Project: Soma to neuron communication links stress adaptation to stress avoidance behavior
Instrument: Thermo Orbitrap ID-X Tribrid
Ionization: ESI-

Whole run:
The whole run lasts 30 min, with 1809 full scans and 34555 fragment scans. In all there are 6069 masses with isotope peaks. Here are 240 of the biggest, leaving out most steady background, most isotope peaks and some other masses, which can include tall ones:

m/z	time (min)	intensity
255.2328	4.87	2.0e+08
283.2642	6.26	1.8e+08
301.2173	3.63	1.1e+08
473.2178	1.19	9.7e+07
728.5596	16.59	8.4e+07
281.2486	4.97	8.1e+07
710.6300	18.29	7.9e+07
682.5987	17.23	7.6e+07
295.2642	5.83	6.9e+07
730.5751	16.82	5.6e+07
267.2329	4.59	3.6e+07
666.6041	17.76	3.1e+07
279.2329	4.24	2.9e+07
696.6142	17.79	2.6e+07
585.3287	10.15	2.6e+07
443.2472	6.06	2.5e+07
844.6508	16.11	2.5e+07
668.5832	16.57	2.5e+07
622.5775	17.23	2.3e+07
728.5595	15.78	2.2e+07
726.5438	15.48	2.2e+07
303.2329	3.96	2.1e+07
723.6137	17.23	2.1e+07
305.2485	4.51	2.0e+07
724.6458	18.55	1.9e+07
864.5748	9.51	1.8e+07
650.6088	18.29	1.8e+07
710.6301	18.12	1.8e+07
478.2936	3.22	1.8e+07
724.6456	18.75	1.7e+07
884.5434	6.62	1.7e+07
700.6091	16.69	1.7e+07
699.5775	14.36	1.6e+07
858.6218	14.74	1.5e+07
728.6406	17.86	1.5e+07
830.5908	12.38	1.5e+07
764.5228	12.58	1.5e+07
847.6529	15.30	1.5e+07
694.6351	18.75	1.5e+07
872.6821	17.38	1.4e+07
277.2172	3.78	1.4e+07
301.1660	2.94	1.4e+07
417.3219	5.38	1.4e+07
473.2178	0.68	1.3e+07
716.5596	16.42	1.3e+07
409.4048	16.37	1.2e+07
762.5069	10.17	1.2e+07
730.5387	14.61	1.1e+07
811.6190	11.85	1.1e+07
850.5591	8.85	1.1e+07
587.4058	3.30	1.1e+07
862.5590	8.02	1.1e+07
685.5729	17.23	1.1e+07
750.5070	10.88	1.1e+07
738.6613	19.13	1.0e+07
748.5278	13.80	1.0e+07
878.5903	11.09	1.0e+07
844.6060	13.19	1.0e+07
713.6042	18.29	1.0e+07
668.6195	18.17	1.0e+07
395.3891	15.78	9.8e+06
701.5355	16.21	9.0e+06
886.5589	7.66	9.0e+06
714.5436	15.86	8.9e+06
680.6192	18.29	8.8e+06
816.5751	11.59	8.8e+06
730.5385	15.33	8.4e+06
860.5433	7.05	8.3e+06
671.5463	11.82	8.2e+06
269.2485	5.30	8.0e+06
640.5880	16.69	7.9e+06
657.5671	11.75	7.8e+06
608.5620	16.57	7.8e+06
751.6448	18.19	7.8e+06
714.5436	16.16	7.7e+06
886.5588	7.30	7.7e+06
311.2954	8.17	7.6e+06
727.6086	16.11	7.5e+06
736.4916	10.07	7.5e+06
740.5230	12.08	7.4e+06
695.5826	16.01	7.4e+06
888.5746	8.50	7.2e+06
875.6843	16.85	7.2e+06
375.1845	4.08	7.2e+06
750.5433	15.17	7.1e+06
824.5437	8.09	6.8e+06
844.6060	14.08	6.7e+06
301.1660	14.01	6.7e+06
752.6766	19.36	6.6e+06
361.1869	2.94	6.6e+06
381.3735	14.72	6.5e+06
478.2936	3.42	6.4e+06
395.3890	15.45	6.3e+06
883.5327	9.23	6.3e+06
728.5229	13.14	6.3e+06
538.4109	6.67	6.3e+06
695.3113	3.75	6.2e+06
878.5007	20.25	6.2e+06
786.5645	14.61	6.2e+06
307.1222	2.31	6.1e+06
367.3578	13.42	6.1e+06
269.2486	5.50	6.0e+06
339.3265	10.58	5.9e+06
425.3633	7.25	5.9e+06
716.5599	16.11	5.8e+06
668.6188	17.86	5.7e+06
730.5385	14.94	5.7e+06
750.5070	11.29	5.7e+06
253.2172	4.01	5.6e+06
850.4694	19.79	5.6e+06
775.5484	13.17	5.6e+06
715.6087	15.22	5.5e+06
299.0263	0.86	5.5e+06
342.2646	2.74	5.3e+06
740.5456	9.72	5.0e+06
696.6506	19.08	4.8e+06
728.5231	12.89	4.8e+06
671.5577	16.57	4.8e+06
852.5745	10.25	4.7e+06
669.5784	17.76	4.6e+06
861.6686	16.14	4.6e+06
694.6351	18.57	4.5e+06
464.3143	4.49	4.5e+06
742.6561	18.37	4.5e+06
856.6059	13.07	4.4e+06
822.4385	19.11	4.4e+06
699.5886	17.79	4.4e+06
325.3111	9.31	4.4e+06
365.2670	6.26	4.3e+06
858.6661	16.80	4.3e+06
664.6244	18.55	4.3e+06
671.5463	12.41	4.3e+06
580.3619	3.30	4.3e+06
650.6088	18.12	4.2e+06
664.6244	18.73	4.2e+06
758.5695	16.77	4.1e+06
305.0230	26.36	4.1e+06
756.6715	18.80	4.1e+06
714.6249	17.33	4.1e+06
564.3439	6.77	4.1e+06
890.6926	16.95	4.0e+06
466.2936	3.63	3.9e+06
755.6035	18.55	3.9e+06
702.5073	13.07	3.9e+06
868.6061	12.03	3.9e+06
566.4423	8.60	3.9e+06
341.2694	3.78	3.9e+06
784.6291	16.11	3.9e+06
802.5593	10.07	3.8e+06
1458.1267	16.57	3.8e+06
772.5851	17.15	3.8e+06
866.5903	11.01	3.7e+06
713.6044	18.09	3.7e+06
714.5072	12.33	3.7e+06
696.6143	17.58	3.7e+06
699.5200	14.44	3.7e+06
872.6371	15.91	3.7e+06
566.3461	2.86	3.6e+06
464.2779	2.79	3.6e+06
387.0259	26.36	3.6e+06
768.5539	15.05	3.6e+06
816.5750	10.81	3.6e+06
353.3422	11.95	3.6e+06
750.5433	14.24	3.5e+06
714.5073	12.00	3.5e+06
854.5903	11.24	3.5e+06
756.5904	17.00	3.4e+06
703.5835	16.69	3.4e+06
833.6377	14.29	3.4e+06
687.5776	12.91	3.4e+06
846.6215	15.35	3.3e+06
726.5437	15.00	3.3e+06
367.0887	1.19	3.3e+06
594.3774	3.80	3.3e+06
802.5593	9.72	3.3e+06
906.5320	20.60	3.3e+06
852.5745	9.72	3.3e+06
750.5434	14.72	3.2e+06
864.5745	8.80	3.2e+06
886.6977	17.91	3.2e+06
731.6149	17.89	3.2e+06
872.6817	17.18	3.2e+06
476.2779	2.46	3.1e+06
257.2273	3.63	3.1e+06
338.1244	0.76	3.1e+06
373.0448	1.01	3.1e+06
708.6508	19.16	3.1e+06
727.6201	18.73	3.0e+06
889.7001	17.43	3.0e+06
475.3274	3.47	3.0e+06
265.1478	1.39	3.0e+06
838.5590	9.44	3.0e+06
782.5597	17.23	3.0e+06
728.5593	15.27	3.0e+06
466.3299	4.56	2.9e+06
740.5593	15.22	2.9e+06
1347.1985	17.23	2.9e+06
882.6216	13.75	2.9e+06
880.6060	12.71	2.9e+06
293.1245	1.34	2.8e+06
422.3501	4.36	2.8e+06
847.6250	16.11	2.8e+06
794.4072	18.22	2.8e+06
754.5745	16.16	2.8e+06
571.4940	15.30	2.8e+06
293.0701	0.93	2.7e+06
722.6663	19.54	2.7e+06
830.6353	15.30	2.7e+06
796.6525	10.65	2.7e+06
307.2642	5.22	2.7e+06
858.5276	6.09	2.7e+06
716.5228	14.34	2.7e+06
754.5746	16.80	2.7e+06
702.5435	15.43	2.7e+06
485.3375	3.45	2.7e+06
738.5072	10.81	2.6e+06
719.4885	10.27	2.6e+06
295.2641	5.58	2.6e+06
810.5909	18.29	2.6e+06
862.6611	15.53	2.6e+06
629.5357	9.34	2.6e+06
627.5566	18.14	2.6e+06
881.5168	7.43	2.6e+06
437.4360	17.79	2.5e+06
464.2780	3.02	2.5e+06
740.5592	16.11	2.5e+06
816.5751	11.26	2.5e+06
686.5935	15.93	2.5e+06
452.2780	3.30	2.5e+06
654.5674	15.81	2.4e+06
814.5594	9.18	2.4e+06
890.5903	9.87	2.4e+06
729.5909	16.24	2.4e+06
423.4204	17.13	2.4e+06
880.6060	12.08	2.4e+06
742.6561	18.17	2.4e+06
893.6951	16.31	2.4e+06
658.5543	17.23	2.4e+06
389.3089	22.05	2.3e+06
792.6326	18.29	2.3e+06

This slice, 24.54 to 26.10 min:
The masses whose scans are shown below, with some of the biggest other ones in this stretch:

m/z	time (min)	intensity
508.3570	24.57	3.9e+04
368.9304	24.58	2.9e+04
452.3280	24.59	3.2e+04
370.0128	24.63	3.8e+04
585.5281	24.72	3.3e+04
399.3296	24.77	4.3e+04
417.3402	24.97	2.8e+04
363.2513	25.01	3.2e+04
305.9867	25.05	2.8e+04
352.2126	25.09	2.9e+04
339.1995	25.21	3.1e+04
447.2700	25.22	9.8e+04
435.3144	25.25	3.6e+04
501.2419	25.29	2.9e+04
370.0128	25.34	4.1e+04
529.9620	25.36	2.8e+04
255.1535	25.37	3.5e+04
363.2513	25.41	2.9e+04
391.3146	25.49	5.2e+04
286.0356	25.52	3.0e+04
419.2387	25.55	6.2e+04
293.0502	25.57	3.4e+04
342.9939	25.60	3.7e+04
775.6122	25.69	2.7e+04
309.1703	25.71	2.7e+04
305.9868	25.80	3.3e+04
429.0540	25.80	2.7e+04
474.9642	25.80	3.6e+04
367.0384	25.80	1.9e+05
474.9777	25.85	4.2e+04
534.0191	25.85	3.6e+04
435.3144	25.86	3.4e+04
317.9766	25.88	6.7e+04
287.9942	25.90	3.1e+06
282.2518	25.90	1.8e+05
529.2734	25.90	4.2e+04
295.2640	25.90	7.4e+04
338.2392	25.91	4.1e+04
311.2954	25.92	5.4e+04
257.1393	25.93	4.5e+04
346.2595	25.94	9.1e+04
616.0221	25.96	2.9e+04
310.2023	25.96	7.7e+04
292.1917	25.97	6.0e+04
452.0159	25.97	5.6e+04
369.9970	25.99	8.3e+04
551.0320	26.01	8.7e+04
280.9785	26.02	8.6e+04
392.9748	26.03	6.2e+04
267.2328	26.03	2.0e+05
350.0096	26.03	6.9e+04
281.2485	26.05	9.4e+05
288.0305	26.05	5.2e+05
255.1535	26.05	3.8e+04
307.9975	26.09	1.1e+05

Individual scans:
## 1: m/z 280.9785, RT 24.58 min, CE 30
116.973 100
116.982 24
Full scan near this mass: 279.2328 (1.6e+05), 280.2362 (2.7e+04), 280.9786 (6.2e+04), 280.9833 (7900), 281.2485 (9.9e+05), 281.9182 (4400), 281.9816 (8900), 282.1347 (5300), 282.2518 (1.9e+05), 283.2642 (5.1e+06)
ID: Reads as salt cluster ion (C6H9O6ClNa3-). Confidence 0.94. The spectrum may be mixed.

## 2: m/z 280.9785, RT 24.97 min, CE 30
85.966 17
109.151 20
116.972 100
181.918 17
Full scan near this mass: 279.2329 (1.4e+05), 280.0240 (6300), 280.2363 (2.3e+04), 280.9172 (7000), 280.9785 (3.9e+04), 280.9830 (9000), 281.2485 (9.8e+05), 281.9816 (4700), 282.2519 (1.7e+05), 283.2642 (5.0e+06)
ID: Reads as inorganic or metal-containing ion. Confidence 0.65. The spectrum may be mixed.

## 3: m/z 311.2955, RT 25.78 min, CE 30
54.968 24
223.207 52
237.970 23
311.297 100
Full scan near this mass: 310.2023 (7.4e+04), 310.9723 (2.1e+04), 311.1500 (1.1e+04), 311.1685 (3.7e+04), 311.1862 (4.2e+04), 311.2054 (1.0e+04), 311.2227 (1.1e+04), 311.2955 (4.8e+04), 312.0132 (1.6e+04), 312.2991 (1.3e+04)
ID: Best ion formula, uncertain: C20H39O2-. Confidence 0.89. The spectrum may be mixed.
Peak formulas, by exact mass: 311.297: precursor; 223.207: C15H27O-

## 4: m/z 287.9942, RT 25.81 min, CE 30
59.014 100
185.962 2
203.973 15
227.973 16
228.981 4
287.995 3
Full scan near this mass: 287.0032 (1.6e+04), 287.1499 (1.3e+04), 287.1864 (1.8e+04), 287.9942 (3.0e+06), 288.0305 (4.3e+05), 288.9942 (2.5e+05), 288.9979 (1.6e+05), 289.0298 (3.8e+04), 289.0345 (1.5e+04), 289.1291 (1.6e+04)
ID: Losses from the precursor: C2H4O2 to 227.973. Tentative formulas, best first: C8H8N3O5P2-, score 0.54; C6H11NO8PS-, score 0.17. Top candidate: [M-H]- of C8H9N3O5P2. Assuming C8H8N3O5P2-: peaks explained: 227.973 C6H4N3O3P2-, 203.973 C4H4N3O3P2-, 59.014 C2H3O2-.

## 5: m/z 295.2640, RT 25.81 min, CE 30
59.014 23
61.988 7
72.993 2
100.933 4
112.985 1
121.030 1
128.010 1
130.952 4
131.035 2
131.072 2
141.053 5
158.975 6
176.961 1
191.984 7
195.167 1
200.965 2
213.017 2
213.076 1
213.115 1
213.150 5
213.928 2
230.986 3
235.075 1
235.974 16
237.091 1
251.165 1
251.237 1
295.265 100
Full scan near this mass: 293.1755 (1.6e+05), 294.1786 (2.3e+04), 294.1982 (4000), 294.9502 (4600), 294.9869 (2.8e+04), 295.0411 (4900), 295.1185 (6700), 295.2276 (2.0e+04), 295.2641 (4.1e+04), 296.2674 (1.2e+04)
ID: Best ion formula, uncertain: C19H35O2-. The spectrum may be mixed.

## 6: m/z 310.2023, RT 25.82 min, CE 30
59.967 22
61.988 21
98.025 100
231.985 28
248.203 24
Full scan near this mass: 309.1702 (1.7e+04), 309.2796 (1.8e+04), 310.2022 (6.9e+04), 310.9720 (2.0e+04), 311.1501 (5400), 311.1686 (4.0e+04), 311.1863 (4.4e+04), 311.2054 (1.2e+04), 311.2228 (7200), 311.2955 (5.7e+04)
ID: The ion is C17H28NO4-. This scan alone may not settle the call. Confidence 0.95.
Peak formulas, by exact mass: 98.025: C4H4NO2-

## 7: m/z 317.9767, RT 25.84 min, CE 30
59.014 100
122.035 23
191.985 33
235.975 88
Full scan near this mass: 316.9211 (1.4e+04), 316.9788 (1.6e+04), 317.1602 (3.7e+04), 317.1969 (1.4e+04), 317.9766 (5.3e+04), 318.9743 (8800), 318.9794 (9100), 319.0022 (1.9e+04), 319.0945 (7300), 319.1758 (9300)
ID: Reads as salt cluster ion (C6H11NO8PNaK-). This scan alone may not settle the call. Confidence 0.93.

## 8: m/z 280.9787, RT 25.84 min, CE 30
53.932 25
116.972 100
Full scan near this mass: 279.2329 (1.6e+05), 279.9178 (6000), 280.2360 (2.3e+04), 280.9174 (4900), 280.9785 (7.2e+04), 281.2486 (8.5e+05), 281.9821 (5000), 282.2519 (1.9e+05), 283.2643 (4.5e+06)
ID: Reads as salt cluster ion (C6H9O6ClNa3-). This scan alone may not settle the call. Confidence 0.93. The spectrum may be mixed.

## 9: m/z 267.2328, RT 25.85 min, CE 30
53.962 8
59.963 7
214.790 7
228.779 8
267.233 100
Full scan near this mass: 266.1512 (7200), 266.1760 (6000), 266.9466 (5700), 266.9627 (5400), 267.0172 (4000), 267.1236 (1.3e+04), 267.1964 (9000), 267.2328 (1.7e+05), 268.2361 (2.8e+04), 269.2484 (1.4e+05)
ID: Best ion formula, uncertain: C17H31O2-. This scan alone may not settle the call.

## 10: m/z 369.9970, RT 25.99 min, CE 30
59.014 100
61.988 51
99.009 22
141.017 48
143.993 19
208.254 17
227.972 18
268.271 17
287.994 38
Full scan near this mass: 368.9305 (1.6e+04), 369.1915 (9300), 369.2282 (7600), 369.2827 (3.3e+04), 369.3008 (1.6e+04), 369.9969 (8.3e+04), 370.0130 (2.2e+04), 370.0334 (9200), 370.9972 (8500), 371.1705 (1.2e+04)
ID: Reads as magnesium adduct ion (MgC16H9NO6Cl-). Confidence 0.51. The spectrum may be mixed.

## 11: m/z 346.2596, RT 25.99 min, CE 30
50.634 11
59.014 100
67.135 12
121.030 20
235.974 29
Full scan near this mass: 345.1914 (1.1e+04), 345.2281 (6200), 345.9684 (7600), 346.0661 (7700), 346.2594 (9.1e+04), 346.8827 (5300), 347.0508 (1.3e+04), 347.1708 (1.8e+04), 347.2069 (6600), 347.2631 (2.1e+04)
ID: The ion is C18H36NO5-. Confidence 0.98.
Peak formulas, by exact mass: 121.030: C7H5O2-; 59.014: C2H3O2-
Possible structures for C16H33NO3 [M+CH3COO]- (probability): Lauryl diethanolamide, CCCCCCCCCCCC(=O)N(CCO)CCO: 0.28; N-[2-(2-hydroxyethoxy)ethyl]dodecanamide, CCCCCCCCCCCC(=O)NCCOCCO: 0.04; other: 0.68

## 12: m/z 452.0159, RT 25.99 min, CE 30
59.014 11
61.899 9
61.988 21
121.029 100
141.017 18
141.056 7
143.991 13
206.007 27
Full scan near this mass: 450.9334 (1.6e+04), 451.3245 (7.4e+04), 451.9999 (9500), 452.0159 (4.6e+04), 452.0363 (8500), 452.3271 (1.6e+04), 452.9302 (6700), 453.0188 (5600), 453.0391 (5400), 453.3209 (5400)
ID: Unassigned. The spectrum may be mixed.

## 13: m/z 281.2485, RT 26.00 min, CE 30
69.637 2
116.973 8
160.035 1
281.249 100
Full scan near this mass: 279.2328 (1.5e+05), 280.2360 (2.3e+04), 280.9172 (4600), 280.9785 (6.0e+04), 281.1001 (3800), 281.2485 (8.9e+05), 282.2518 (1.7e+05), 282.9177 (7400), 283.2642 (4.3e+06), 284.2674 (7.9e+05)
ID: Best ion formula, uncertain: C18H33O2-. This scan alone may not settle the call.

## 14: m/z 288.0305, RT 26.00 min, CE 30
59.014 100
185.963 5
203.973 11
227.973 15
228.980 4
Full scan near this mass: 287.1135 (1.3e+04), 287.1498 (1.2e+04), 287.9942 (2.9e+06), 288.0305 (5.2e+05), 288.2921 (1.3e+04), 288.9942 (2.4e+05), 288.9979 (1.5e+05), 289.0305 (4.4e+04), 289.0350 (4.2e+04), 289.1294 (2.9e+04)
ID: Tentative formulas, best first: C7H15NO7PS-, score 0.16. The spectrum may be mixed.

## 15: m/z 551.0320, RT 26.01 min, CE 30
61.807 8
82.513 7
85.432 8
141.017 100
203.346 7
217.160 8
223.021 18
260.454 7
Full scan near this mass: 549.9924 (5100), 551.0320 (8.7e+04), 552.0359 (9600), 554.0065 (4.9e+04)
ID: Reads as salt cluster ion (C14H21O14Na6-). This scan alone may not settle the call. Confidence 0.92.

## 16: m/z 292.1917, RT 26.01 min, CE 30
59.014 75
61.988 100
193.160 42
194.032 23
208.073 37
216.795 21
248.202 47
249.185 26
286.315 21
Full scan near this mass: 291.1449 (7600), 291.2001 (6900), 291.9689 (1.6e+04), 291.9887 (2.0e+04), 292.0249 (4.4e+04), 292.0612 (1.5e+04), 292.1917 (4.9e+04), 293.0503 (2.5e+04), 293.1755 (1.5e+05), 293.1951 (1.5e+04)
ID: Best ion formula, uncertain: C17H26NO3-. This ion alone may not settle the call. Confidence 0.70. The spectrum may be mixed.
Peak formulas, by exact mass: 249.185: C16H25O2-; 248.202: C16H26NO-; 193.160: C13H21O-; 59.014: C2H3O2-

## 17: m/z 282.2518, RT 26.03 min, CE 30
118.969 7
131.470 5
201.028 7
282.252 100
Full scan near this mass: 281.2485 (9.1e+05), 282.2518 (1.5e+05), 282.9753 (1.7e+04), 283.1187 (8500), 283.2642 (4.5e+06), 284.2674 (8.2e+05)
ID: Best ion formula, uncertain: C18H33O2-. The selected precursor is its M+1 isotope peak.

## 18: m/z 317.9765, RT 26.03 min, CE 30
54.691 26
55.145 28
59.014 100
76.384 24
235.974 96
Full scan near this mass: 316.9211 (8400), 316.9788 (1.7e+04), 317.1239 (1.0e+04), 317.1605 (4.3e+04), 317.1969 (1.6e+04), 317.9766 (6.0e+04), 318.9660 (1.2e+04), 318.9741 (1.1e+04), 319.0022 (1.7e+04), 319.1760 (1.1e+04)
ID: Reads as salt cluster ion (C6H11NO8PNaK-). Confidence 0.95.

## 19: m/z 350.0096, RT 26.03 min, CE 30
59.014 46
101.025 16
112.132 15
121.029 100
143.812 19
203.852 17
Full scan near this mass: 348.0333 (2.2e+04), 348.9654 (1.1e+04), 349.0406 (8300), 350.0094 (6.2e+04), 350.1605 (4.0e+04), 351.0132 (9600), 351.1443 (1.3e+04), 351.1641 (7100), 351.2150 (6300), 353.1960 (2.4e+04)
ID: No confident match or formula.

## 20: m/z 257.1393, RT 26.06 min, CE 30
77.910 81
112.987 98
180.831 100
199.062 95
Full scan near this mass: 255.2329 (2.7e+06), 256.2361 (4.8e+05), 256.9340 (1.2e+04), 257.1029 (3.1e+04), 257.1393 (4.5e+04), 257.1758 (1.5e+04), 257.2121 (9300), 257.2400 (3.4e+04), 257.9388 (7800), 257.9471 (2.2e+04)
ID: Best ion formula, uncertain: C13H21O5-. This scan alone may not settle the call. The spectrum may be mixed.

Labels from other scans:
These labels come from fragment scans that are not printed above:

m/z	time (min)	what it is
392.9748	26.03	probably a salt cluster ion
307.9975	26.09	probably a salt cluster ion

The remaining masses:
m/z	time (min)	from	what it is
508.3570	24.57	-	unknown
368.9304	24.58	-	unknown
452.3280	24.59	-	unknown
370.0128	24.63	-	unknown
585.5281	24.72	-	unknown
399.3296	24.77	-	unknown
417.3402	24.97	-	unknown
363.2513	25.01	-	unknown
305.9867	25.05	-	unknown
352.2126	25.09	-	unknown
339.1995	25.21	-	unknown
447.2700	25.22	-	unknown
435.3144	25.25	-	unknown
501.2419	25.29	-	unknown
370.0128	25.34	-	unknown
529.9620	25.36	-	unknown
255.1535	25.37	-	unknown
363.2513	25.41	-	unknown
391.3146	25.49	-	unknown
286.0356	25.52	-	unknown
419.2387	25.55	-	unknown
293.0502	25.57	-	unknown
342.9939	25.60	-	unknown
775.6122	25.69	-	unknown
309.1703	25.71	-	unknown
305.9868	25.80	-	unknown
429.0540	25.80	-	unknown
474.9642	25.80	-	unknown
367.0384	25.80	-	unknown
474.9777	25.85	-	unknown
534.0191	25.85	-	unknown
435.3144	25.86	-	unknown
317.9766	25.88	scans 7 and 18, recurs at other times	probably a salt cluster ion (perhaps background, or a peak's tail)
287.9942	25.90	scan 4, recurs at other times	unknown (perhaps background, or a peak's tail)
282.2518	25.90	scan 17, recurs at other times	perhaps an isotope peak of C18H33O2- (perhaps background, or a peak's tail)
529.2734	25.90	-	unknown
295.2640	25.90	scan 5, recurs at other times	tentatively C19H35O2- (the spectrum may be mixed) (perhaps background, or a peak's tail)
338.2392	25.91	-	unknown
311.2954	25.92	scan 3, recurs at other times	tentatively C20H39O2- (the spectrum may be mixed) (perhaps background, or a peak's tail)
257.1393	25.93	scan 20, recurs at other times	tentatively C13H21O5- (the spectrum may be mixed) (perhaps background, or a peak's tail)
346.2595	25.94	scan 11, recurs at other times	C18H36NO5- (perhaps background, or a peak's tail)
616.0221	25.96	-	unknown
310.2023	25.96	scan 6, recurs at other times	probably C17H28NO4- (perhaps background, or a peak's tail)
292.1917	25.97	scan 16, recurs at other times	tentatively C17H26NO3- (the spectrum may be mixed) (perhaps background, or a peak's tail)
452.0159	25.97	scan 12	unknown
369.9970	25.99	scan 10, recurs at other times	probably a magnesium adduct ion (perhaps background, or a peak's tail)
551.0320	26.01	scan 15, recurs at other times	probably a salt cluster ion (perhaps background, or a peak's tail)
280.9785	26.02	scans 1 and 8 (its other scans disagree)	probably a salt cluster ion
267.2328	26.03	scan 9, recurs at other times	tentatively C17H31O2- (perhaps background, or a peak's tail)
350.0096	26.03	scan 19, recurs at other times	unknown (perhaps background, or a peak's tail)
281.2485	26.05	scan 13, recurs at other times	tentatively C18H33O2- (perhaps background, or a peak's tail)
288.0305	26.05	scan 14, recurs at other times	unknown (perhaps background, or a peak's tail)
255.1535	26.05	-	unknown